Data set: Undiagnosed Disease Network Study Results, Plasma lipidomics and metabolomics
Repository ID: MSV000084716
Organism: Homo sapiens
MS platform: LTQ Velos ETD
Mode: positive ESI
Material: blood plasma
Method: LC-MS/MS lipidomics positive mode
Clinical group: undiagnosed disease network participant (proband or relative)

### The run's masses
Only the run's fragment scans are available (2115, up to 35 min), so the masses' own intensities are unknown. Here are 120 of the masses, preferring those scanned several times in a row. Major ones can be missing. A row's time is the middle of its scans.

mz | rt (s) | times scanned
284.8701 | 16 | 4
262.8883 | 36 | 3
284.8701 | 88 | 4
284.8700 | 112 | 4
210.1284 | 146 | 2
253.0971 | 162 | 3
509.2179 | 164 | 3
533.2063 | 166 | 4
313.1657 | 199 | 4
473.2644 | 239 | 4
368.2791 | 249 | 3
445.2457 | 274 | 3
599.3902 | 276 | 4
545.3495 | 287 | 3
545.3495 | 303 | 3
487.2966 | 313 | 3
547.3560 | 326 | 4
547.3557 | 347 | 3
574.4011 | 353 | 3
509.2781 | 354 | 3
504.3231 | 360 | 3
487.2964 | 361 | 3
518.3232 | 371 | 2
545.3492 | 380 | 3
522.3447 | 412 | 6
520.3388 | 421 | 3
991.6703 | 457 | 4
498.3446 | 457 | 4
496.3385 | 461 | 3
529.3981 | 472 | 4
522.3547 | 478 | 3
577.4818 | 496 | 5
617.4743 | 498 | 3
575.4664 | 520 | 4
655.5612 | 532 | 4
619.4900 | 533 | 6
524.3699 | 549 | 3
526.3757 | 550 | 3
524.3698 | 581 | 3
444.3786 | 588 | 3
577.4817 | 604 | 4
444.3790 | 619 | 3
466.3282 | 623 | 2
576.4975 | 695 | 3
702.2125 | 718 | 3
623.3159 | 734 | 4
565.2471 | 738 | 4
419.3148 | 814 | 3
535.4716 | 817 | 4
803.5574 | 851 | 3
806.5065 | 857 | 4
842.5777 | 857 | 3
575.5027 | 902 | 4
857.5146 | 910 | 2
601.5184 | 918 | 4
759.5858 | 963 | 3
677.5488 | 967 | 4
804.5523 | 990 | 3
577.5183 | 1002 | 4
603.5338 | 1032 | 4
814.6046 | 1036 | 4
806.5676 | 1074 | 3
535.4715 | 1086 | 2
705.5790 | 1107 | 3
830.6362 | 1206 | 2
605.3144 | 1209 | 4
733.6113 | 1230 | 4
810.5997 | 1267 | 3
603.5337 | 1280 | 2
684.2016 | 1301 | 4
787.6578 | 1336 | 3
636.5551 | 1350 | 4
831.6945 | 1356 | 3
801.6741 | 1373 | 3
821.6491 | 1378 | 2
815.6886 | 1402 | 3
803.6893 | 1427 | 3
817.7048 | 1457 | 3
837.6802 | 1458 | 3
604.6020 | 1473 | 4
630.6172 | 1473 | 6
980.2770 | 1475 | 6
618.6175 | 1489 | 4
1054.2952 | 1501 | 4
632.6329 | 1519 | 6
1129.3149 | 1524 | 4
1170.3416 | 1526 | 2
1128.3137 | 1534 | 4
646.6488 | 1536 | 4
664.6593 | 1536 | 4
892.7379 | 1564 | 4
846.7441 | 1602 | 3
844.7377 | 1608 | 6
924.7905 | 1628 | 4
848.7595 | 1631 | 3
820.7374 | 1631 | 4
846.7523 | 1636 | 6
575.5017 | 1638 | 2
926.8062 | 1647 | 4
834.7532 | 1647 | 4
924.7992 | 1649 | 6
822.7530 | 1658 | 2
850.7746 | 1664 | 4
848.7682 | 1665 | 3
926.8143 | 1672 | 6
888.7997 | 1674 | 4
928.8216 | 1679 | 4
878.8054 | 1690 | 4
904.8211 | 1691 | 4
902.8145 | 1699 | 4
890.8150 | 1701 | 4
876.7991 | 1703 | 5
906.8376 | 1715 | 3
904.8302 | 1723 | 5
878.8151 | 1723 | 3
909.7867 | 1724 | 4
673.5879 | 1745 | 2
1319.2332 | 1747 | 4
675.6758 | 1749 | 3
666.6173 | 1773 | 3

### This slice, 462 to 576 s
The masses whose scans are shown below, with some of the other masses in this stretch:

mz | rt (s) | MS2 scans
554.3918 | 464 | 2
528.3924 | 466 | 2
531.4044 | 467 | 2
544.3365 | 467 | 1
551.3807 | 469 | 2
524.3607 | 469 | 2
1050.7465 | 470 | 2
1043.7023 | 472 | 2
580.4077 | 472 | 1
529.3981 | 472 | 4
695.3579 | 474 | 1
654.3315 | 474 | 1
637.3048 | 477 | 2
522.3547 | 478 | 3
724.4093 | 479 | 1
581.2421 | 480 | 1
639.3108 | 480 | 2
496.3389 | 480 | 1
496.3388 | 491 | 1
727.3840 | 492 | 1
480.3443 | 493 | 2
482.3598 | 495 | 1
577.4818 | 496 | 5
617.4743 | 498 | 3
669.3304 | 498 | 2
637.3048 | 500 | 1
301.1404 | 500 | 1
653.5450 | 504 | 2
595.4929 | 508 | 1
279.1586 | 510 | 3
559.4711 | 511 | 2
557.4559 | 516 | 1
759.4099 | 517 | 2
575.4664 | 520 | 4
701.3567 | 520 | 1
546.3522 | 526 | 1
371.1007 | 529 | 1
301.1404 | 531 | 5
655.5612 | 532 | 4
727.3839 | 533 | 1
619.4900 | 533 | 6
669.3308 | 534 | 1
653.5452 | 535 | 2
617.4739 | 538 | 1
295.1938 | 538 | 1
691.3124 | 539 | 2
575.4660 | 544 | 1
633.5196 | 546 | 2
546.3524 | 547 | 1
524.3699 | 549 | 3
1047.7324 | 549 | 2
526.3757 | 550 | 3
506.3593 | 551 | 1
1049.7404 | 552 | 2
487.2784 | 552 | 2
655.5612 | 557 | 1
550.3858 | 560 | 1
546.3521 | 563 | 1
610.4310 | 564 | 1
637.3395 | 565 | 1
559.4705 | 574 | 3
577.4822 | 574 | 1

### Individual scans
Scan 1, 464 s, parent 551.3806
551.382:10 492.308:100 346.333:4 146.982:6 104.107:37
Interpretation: Mass differences fit C3H9N to 492.308. Low-mass fragments fit 104.107 C5H14NO+. No formula scored well. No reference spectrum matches.

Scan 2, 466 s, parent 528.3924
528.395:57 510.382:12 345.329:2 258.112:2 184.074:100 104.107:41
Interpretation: Mass differences fit H2O to 510.382. Low-mass fragments fit 104.107 C5H14NO+. No formula scored well. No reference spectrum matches.

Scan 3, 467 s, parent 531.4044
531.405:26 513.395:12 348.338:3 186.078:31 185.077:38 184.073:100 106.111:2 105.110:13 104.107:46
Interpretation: Mass differences fit H2O to 513.395. Low-mass fragments fit 104.107 C5H14NO+. No formula scored well. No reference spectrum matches.

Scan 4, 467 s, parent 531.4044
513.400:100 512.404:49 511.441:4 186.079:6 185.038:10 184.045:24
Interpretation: Best ion formula, uncertain: C33H55O5+. This scan alone may not settle the call.

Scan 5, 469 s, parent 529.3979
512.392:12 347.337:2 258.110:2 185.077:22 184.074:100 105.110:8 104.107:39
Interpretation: Low-mass fragments fit 104.107 C5H14NO+. Tentative formulas, best first: C25H58N2O7P+, score 0.09. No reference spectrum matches.

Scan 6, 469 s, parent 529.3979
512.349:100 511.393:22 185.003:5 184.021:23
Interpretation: Best ion formula, uncertain: C32H53N2O4+. This scan alone may not settle the call. Much of the strong signal is not assigned to this ion.

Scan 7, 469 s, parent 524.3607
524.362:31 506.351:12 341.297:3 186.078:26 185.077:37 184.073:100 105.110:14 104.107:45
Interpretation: The ion is C26H53NO7P+. Estimated probability 0.96. Likely class: Glycerophospholipids. What was isolated is the M+2 isotope of that ion.

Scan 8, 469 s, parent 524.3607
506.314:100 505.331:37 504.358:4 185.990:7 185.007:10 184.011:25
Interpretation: Best ion formula, uncertain: C26H53NO7P+. What was isolated is the M+2 isotope of that ion.

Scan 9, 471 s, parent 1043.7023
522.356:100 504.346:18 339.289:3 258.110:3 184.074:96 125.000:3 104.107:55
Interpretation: The ion is C52H105N2O14P2+. Estimated probability 0.99. Likely class: Glycerophospholipids.
Peaks: 184.074 C5H15NO4P+; 104.107 C5H14NO+

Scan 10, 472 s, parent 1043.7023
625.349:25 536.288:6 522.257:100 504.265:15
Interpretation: The ion is C52H105N2O14P2+. This scan alone may not settle the call. Much of the strong signal is not assigned to this ion.

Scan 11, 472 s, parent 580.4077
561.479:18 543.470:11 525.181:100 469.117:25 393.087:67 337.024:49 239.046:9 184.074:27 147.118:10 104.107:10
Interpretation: Best ion formula, uncertain: C28H59N3O7P+. This scan alone may not settle the call. Much of the strong signal is not assigned to this ion.

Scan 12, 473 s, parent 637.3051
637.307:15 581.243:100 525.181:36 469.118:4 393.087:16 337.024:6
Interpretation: Best ion formula, uncertain: C33H51O8P2+. This ion alone may not settle the call. Estimated probability 0.69.
Peaks: 637.307 precursor; 581.243 C29H43O8P2+; 525.181 C25H35O8P2+; 393.087 C15H23O8P2+; 337.024 C11H15O8P2+

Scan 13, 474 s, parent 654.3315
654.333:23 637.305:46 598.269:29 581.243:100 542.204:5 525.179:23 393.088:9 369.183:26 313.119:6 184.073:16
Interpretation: Best ion formula, uncertain: C33H54NO8P2+. This scan alone may not settle the call. Estimated probability 0.77.
Peaks: 654.333 precursor; 637.305 C33H51O8P2+; 598.269 C29H46NO8P2+; 581.243 C29H43O8P2+; 525.179 C25H35O8P2+; 393.088 C15H23O8P2+; 369.183 C19H30O5P+; 184.073 C5H15NO4P+

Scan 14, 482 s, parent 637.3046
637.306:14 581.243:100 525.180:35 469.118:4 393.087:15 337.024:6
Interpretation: Best ion formula, uncertain: C33H51O8P2+. This ion alone may not settle the call. Estimated probability 0.72.
Peaks: 637.306 precursor; 581.243 C29H43O8P2+; 525.180 C25H35O8P2+; 393.087 C15H23O8P2+; 337.024 C11H15O8P2+

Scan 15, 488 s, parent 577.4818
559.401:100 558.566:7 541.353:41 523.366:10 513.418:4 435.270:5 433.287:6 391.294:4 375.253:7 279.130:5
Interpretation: The ion is C36H65O5+. This scan alone may not settle the call. Much of the strong signal is not assigned to this ion.

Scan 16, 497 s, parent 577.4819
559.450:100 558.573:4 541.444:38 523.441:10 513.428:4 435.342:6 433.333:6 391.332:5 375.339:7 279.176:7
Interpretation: The ion is C36H65O5+. This scan alone may not settle the call. Much of the strong signal is not assigned to this ion.

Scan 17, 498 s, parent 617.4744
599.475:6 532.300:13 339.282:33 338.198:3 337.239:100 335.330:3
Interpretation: Best ion formula, uncertain: C36H66NaO6+. This scan alone may not settle the call.

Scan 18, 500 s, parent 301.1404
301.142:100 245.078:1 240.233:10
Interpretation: The ion is C16H22NaO4+. This ion alone may not settle the call.

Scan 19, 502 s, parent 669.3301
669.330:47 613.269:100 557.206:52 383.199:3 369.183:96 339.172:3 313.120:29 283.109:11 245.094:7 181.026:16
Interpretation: Mass differences fit C4H8 to 613.269. Tentative formulas, best first: C41H46N2NaO5+, score 0.15. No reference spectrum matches.

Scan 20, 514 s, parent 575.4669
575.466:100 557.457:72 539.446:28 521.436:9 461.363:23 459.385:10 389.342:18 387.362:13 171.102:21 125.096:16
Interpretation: Best ion formula, uncertain: C36H63O5+. This scan alone may not settle the call. Estimated probability 0.79.
Peaks: 575.466 precursor; 557.457 C36H61O4+; 539.446 C36H59O3+; 521.436 C36H57O2+; 461.363 C29H49O4+; 459.385 C30H51O3+; 389.342 C26H45O2+; 387.362 C27H47O+; 171.102 C9H15O3+; 125.096 C8H13O+

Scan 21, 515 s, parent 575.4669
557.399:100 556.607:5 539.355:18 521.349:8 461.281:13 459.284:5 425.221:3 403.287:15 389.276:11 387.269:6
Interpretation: Best ion formula, uncertain: C36H63O5+. This scan alone may not settle the call. Much of the strong signal is not assigned to this ion.

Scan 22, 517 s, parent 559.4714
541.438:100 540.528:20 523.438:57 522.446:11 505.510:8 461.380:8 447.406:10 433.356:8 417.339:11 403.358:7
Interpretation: The ion is C36H63O4+. This scan alone may not settle the call. Much of the strong signal is not assigned to this ion.

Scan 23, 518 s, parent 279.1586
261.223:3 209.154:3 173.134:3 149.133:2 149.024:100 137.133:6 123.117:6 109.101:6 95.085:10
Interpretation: Tentatively Dibutyl phthalate, CCCCOC(=O)c1ccccc1C(=O)OCCCC or a related isomer (C16H22O4, [M+H]+). Estimated probability 0.51. Likely class: Benzene and substituted derivatives.
Peaks: 149.024 C8H5O3+; 137.133 C10H17+; 123.117 C9H15+; 109.101 C8H13+; 95.085 C7H11+

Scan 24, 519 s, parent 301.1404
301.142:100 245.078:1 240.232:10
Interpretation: Best ion formula, uncertain: C16H22NaO4+. This scan alone may not settle the call.

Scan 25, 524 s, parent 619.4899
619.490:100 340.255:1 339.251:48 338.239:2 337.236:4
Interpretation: Best ion formula, uncertain: C36H68NaO6+. Estimated probability 0.61.
Peaks: 619.490 precursor; 339.251 C18H36NaO4+; 337.236 C18H34NaO4+

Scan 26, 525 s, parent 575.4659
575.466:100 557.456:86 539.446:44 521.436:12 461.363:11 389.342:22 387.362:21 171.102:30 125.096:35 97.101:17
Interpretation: The ion is C36H63O5+. Estimated probability 0.96.
Peaks: 575.466 precursor; 557.456 C36H61O4+; 539.446 C36H59O3+; 521.436 C36H57O2+; 461.363 C29H49O4+; 389.342 C26H45O2+; 387.362 C27H47O+; 171.102 C9H15O3+; 125.096 C8H13O+; 97.101 C7H13+

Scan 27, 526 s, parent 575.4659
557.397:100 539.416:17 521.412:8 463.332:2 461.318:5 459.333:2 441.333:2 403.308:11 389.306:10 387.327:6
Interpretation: The ion is C36H63O5+. This scan alone may not settle the call. Much of the strong signal is not assigned to this ion.

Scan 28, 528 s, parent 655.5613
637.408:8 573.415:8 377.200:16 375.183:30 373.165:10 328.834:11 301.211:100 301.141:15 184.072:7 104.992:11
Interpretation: Best ion formula, uncertain: C38H75N2O6+. This scan alone may not settle the call. Estimated probability 0.78.
Peaks: 301.211 C15H29N2O4+

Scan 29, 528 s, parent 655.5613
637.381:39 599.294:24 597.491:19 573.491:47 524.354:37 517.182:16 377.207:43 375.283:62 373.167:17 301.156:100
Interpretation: Best ion formula, uncertain: C38H75N2O6+. This scan alone may not settle the call.

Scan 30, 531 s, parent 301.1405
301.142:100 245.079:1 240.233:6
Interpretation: The ion is C16H22NaO4+. This scan alone may not settle the call.

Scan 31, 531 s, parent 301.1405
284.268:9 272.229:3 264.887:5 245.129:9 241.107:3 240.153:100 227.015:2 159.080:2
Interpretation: The ion is C16H22NaO4+. This scan alone may not settle the call. Much of the strong signal is not assigned to this ion.

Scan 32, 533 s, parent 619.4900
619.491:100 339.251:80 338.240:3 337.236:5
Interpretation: Best ion formula, uncertain: C36H68NaO6+. Estimated probability 0.61.
Peaks: 619.491 precursor; 339.251 C18H36NaO4+; 337.236 C18H34NaO4+

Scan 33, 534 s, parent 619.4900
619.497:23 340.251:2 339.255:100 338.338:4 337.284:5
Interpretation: Best ion formula, uncertain: C36H68NaO6+. This scan alone may not settle the call.

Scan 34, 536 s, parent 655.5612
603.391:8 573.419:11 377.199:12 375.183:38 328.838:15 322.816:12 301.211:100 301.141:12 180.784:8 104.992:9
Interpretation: Best ion formula, uncertain: C38H75N2O6+. This scan alone may not settle the call. Estimated probability 0.78.
Peaks: 301.211 C15H29N2O4+

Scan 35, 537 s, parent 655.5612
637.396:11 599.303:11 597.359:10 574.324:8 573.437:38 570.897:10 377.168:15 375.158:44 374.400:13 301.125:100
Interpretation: Best ion formula, uncertain: C38H75N2O6+. This scan alone may not settle the call.

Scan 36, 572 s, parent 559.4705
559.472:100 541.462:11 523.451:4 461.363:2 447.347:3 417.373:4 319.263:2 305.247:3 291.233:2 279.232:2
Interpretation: The ion is C36H63O4+. Estimated probability 0.96. Likely class: Fatty Acyls.
Peaks: 559.472 precursor; 541.462 C36H61O3+; 523.451 C36H59O2+; 461.363 C29H49O4+; 447.347 C28H47O4+; 417.373 C28H49O2+; 319.263 C21H35O2+; 305.247 C20H33O2+; 291.233 C19H31O2+; 279.232 C18H31O2+

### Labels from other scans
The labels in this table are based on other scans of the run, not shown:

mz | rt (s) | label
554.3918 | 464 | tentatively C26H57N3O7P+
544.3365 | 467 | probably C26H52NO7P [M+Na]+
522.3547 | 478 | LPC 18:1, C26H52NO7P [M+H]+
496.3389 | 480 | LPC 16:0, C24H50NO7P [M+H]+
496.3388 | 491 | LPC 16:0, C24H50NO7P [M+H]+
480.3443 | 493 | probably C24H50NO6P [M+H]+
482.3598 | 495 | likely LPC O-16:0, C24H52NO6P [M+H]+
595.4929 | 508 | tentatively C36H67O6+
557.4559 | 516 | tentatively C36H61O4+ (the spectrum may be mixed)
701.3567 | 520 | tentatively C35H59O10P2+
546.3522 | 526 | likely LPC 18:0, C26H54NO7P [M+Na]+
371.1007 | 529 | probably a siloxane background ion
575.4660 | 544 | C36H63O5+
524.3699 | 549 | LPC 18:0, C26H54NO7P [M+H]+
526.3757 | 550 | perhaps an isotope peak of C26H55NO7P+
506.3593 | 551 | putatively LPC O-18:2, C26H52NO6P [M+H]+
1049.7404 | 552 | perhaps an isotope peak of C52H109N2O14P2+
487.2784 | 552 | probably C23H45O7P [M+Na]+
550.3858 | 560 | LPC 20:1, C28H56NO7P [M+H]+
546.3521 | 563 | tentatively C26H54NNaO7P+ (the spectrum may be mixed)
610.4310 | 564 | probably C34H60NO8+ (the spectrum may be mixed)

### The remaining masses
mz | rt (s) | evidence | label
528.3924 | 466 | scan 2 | unknown
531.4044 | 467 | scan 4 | tentatively C33H55O5+
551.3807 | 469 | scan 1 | unknown
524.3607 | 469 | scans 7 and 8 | perhaps an isotope peak of C26H53NO7P+
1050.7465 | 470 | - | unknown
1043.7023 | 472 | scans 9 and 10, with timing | probably [2M+H]+ of the molecule that gives 544.3365 (C26H52NO7P)
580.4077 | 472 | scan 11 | tentatively C28H59N3O7P+ (the spectrum may be mixed)
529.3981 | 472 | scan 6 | tentatively C32H53N2O4+ (the spectrum may be mixed)
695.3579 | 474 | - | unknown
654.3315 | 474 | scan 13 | tentatively C33H54NO8P2+
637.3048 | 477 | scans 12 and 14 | tentatively C33H51O8P2+
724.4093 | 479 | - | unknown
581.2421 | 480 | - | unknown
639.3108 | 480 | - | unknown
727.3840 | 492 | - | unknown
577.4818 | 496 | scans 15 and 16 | probably C36H65O5+ (the spectrum may be mixed)
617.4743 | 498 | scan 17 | tentatively C36H66NaO6+
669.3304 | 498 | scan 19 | unknown
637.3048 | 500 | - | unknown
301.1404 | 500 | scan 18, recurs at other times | probably C16H22NaO4+ (perhaps background, or a peak's tail)
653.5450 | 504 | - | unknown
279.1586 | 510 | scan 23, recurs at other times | tentatively Dibutyl phthalate or an isomer, C16H22O4 [M+H]+, usually a lab contaminant (perhaps background, or a peak's tail)
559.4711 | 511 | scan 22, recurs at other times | probably C36H63O4+ (the spectrum may be mixed) (perhaps background, or a peak's tail)
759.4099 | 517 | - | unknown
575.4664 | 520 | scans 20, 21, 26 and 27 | tentatively C36H63O5+
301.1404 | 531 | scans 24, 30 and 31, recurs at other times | tentatively C16H22NaO4+ (perhaps background, or a peak's tail)
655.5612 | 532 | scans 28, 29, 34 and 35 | tentatively C38H75N2O6+
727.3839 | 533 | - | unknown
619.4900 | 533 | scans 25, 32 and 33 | tentatively C36H68NaO6+
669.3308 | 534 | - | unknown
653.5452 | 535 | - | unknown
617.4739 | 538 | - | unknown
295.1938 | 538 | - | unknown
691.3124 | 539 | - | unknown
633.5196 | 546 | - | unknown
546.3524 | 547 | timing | probably [M+Na]+ of the molecule that gives 524.3699 (LPC 18:0)
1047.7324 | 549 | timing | probably [2M+H]+ of the molecule that gives 524.3699 (LPC 18:0)
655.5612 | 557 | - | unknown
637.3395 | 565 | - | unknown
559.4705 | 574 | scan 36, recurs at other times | C36H63O4+ (perhaps background, or a peak's tail)
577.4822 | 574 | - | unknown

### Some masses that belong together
- At 467 s, 2 masses probably come from one molecule, C26H52NO7P: 544.3365 [M+Na]+ and 1043.7023 [2M+H]+.
- At 549 s, 3 masses probably come from one molecule, LPC 18:0 (C26H54NO7P): 524.3699 [M+H]+, 546.3524 [M+Na]+ and 1047.7324 [2M+H]+.